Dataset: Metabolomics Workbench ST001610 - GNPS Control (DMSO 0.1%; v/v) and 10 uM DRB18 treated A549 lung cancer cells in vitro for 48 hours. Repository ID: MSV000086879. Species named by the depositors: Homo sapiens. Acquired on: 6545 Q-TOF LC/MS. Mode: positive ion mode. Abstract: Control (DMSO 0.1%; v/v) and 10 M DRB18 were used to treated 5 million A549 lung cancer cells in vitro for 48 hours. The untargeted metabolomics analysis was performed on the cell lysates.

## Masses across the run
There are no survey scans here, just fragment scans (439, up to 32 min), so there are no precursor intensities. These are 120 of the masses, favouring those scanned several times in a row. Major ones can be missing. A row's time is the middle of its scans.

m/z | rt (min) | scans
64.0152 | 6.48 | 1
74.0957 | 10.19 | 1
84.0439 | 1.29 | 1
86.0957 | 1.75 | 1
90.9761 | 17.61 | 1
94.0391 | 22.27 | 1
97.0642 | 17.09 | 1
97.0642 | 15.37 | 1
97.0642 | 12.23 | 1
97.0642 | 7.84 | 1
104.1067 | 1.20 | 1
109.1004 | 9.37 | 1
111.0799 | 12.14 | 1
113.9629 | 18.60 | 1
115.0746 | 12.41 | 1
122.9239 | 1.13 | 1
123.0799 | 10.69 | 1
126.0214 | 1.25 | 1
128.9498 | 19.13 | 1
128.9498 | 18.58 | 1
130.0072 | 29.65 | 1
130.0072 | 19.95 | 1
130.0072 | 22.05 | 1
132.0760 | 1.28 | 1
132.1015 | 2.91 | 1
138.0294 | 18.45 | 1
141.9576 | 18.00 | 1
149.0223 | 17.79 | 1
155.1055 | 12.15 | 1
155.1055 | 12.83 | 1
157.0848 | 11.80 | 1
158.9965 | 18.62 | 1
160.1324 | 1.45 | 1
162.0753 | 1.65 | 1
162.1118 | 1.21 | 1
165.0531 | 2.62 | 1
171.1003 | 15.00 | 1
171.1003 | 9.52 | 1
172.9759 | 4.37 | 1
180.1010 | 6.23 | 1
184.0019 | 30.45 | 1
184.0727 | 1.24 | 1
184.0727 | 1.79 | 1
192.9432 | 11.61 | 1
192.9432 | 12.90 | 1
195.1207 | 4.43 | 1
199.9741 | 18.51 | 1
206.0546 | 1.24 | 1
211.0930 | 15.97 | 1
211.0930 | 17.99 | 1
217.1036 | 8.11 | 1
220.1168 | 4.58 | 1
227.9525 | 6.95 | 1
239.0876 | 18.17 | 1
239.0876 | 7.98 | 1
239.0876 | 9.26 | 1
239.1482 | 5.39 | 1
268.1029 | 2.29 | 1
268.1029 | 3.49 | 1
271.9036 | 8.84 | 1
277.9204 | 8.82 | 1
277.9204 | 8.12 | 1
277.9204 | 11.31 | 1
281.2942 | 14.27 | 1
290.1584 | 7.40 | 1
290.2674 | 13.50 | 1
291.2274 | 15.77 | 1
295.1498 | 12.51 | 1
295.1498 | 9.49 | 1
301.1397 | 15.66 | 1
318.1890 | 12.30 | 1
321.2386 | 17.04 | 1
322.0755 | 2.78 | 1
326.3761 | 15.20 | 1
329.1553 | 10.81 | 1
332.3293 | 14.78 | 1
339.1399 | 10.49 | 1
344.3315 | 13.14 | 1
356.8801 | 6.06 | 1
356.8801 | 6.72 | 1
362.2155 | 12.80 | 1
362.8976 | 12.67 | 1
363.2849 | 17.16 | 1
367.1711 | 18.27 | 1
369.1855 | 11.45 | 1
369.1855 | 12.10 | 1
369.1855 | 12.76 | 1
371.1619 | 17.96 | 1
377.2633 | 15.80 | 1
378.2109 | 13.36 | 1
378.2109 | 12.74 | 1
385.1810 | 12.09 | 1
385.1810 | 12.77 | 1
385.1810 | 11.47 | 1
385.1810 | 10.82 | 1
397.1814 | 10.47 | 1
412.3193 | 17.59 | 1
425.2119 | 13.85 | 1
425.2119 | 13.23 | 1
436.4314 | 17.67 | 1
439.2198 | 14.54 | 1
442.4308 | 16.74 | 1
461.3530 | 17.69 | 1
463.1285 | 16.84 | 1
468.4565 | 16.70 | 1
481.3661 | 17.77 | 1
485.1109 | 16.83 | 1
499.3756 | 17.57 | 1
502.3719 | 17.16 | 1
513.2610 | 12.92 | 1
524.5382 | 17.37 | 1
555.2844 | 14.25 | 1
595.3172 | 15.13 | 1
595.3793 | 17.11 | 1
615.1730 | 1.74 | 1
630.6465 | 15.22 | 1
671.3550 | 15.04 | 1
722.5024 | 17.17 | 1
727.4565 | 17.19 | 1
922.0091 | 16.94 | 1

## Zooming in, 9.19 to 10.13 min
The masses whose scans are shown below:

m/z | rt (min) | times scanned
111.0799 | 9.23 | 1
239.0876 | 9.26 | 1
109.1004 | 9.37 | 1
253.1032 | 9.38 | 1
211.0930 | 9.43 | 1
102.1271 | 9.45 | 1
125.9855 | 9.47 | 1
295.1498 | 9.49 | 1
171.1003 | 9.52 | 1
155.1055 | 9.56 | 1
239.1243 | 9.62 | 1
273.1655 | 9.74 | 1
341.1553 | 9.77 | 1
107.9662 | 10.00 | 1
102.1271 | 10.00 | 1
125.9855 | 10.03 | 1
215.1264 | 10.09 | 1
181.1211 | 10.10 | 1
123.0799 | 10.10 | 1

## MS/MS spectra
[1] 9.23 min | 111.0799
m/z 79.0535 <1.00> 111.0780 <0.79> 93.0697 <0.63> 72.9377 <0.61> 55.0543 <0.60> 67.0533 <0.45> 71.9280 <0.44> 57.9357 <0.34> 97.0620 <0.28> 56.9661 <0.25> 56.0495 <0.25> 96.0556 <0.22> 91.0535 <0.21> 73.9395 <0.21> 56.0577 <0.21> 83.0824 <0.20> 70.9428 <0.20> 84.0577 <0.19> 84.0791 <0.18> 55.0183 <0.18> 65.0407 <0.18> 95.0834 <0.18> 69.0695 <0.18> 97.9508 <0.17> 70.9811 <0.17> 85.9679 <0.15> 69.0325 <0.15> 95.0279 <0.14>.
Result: Losses from the precursor: H2O to 93.0697, CH4O to 79.0535, C2H2O to 69.0695, C3H6 to 69.0325. Low-mass fragments fit 93.0697 C7H9+, 79.0535 C6H7+, 69.0695 C5H9+, 56.0495 C3H6N+, 55.0543 C4H7+, 55.0183 C3H3O+.

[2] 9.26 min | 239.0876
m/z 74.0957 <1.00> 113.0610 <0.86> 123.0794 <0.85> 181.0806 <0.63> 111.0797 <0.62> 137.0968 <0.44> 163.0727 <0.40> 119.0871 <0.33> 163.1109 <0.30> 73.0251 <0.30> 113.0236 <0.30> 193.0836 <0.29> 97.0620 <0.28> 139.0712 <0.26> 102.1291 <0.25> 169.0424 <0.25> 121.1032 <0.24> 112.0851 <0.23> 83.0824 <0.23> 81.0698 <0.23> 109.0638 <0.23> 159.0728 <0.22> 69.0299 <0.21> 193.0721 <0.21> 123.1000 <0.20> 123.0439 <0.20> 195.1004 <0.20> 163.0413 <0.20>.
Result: Low-mass fragments fit 137.0968 C9H13O+, 113.0236 C5H5O3+, 81.0698 C6H9+.

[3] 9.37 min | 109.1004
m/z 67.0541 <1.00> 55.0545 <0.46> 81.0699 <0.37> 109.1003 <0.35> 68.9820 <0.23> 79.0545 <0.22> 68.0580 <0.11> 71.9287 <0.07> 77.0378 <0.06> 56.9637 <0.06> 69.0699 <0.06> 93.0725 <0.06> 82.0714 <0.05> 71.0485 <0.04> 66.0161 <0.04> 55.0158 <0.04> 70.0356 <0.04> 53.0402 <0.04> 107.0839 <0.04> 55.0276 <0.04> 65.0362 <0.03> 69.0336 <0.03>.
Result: Losses from the precursor: C2H4 to 81.0699, C3H6 to 67.0541. Low-mass fragments fit 81.0699 C6H9+, 79.0545 C6H7+, 69.0699 C5H9+, 67.0541 C5H7+, 55.0545 C4H7+.

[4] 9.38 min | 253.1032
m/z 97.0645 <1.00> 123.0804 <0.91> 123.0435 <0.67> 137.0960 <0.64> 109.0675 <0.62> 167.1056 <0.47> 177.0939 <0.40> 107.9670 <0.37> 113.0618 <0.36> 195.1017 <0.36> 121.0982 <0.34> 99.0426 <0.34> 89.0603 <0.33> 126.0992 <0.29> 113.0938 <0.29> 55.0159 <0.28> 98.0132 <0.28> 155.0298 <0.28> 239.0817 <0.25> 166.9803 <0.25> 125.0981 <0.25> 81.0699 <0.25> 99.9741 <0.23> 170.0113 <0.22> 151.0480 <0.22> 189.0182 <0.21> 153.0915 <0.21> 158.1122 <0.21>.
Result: Low-mass fragments fit 89.0603 C4H9O2+, 81.0699 C6H9+. Commonly read as 89.0603 (polyethylene glycol unit), though other structures fit.

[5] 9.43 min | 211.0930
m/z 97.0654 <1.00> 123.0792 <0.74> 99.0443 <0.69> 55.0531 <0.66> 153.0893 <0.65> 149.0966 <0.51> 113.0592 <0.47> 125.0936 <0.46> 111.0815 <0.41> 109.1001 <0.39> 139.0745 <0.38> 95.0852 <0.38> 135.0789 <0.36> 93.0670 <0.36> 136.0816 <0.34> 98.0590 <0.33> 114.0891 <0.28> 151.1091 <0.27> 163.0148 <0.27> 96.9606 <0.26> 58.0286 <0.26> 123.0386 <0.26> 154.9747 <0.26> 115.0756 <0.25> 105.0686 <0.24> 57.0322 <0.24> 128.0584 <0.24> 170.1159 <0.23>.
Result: Low-mass fragments fit 115.0756 C6H11O2+, 99.0443 C5H7O2+, 97.0654 C6H9O+, 95.0852 C7H11+, 58.0286 C2H4NO+.

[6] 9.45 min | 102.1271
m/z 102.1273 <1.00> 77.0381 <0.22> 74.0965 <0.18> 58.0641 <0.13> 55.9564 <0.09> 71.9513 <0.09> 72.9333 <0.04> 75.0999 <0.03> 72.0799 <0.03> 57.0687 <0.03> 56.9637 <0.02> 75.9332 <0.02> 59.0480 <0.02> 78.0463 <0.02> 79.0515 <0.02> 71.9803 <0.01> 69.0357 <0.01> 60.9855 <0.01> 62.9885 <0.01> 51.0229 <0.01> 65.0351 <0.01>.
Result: Ion C6H16N+, likely [M+H]+ of C6H15N; structure open.

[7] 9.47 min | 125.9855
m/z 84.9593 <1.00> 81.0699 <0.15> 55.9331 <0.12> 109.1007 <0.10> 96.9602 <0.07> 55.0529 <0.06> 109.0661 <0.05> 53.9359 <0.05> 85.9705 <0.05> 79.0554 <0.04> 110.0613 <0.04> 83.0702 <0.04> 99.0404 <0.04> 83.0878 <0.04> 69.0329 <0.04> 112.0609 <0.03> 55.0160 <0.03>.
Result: No confident match or formula.

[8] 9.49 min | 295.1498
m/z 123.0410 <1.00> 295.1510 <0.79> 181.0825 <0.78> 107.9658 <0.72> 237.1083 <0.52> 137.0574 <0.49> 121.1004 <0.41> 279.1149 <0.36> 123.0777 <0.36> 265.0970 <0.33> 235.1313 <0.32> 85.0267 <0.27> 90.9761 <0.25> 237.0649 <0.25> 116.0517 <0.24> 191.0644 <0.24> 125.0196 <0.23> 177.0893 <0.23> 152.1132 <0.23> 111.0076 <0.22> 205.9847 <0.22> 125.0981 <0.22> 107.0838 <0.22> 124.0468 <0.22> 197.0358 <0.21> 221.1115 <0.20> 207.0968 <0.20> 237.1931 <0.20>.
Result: Low-mass fragments fit 121.1004 C9H13+.

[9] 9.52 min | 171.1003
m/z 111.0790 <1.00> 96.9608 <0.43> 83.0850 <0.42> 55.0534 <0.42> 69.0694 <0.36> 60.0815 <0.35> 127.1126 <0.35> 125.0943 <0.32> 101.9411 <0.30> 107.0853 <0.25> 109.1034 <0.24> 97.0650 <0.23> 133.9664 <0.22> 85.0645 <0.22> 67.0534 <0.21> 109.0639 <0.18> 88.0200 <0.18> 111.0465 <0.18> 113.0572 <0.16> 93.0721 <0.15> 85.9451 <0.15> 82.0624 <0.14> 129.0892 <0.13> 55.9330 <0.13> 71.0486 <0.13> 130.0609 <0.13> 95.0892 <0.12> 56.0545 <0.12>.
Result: Losses from the precursor: C2H2O to 129.0892, CH2O2 to 125.0943, C2H4O2 to 111.0790. Low-mass fragments fit 107.0853 C8H11+, 97.0650 C6H9O+, 83.0850 C6H11+, 69.0694 C5H9+, 67.0534 C5H7+, 60.0815 C3H10N+, 55.0534 C4H7+.

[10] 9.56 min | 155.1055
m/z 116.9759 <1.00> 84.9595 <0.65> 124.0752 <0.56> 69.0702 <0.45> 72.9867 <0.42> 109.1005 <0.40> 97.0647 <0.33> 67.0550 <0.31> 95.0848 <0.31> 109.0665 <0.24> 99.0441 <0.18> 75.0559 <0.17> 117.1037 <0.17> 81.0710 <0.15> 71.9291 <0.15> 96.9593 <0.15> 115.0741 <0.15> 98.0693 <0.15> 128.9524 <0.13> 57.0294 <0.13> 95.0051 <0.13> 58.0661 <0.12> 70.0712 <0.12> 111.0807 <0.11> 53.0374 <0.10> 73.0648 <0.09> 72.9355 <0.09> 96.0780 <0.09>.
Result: Losses from the precursor: CH2O2 to 109.1005, C2H4O2 to 95.0848. Low-mass fragments fit 111.0807 C7H11O+, 109.1005 C8H13+, 95.0848 C7H11+, 69.0702 C5H9+, 67.0550 C5H7+.

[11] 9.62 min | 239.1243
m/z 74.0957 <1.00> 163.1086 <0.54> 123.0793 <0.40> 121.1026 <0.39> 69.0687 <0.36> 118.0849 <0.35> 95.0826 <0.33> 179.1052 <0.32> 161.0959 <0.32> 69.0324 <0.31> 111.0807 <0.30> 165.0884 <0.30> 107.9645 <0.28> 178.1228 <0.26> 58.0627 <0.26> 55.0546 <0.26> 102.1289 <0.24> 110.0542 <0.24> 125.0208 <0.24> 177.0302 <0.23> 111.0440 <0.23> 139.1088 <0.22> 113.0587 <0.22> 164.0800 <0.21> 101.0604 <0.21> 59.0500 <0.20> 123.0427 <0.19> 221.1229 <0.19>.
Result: Best ion formula, uncertain: C11H20NaO4+. The call may need more than this one scan. (p = 0.59).
Peak formulas, by exact mass:
  55.0546 = C4H7+
  59.0500 = C3H7O+
  69.0324 = C4H5O+
  101.0604 = C5H9O2+
  111.0440 = C6H7O2+
  111.0807 = C7H11O+
  113.0587 = C6H9O2+
  123.0793 = C8H11O+
  125.0208 = C4H6NaO3+
  139.1088 = C7H16NaO+
  161.0959 = C11H13O+
  163.1086 = C9H16NaO+ (C2H4O3 lost)
  165.0884 = C8H14NaO2+ (C3H6O2 lost)

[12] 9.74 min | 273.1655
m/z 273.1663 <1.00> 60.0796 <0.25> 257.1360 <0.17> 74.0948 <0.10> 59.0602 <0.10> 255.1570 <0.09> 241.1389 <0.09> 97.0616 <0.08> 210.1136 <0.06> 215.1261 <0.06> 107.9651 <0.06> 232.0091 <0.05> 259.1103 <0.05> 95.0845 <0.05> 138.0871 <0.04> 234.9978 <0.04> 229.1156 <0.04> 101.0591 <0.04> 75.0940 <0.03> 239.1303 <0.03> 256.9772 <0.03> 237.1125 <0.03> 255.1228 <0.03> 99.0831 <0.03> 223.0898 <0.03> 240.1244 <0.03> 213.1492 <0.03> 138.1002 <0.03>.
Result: Losses from the precursor: CH4O to 241.1389. Low-mass fragments fit 59.0602 C2H7N2+.

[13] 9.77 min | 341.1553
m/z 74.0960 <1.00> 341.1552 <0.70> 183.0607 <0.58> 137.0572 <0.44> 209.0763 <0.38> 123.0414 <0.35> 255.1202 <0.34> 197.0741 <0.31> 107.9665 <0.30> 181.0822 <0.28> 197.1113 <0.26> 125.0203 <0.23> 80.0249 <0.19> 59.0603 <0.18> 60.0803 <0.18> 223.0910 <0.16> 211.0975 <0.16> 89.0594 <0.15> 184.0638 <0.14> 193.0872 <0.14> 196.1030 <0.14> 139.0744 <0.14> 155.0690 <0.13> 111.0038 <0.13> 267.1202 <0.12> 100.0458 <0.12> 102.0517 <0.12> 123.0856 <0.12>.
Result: Low-mass fragments fit 89.0594 C4H9O2+, 74.0960 C4H12N+, 60.0803 C3H10N+, 59.0603 C2H7N2+.

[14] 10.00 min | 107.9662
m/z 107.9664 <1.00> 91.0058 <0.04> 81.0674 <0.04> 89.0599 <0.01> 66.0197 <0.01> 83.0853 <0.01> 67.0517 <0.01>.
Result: Unassigned.

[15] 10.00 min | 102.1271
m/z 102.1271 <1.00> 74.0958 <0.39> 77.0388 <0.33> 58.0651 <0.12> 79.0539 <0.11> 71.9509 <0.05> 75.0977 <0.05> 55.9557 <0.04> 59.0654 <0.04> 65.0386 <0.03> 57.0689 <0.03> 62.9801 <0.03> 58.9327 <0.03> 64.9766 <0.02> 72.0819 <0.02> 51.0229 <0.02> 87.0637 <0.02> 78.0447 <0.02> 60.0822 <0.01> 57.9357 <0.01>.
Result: Ion C6H16N+, likely [M+H]+ of C6H15N; structure open.

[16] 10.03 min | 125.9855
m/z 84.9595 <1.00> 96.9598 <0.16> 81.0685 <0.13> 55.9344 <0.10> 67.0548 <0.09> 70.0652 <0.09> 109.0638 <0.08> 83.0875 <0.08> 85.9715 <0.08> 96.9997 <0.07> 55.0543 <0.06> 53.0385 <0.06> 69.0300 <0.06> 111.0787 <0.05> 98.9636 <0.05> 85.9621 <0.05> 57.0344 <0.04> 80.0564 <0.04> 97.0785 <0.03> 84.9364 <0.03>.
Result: Unknown.

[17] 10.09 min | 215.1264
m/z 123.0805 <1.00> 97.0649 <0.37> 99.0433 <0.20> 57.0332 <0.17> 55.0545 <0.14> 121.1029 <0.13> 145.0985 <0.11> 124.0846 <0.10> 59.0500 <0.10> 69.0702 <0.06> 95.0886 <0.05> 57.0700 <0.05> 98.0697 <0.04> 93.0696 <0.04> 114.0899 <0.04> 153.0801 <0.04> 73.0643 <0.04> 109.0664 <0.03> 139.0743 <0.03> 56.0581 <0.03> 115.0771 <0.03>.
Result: Formula candidates: C9H20NaO4+ 0.81. The first would be C9H20O4 as [M+Na]+. If C9H20NaO4+: assigned product ions: 123.0805 C8H11O+, 99.0433 C5H7O2+, 97.0649 C6H9O+, 93.0696 C7H9+, 69.0702 C5H9+, 59.0500 C3H7O+, 57.0700 C4H9+, 57.0332 C3H5O+, 55.0545 C4H7+.

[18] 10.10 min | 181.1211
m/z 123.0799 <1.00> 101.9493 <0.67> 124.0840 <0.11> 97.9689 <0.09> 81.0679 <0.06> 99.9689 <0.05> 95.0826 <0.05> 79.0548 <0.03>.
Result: Best ion formula, uncertain: C9H18NaO2+.

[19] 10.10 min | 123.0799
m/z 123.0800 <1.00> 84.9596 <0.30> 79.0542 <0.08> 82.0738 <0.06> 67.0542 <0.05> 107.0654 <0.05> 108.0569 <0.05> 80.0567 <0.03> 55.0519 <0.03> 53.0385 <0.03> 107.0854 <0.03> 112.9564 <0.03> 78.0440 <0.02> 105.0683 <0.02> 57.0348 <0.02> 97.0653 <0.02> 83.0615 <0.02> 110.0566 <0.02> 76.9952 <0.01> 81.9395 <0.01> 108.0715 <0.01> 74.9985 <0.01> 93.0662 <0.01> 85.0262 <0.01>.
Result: Ion formula C8H11O+; adduct and structure open. This scan alone may not settle the call.

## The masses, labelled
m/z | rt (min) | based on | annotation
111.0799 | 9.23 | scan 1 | unknown
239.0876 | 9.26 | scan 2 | unknown
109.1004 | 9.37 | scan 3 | unknown
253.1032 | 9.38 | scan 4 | unknown
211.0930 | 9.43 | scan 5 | unknown
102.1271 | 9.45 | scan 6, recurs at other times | probably C6H15N [M+H]+ (perhaps background, or a peak's tail)
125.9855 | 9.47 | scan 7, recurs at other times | unknown (perhaps background, or a peak's tail)
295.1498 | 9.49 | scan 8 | unknown
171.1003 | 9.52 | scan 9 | unknown
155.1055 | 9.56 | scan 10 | unknown
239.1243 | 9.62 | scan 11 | tentatively C11H20NaO4+
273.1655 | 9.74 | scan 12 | unknown
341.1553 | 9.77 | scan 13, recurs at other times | unknown (perhaps background, or a peak's tail)
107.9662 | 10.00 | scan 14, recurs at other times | unknown (perhaps background, or a peak's tail)
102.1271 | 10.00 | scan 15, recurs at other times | probably C6H15N [M+H]+ (perhaps background, or a peak's tail)
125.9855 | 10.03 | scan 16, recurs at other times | unknown (perhaps background, or a peak's tail)
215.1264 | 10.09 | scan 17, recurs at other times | unknown (perhaps background, or a peak's tail)
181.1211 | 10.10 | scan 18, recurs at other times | tentatively C9H18NaO2+ (perhaps background, or a peak's tail)
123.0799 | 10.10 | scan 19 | probably C8H11O+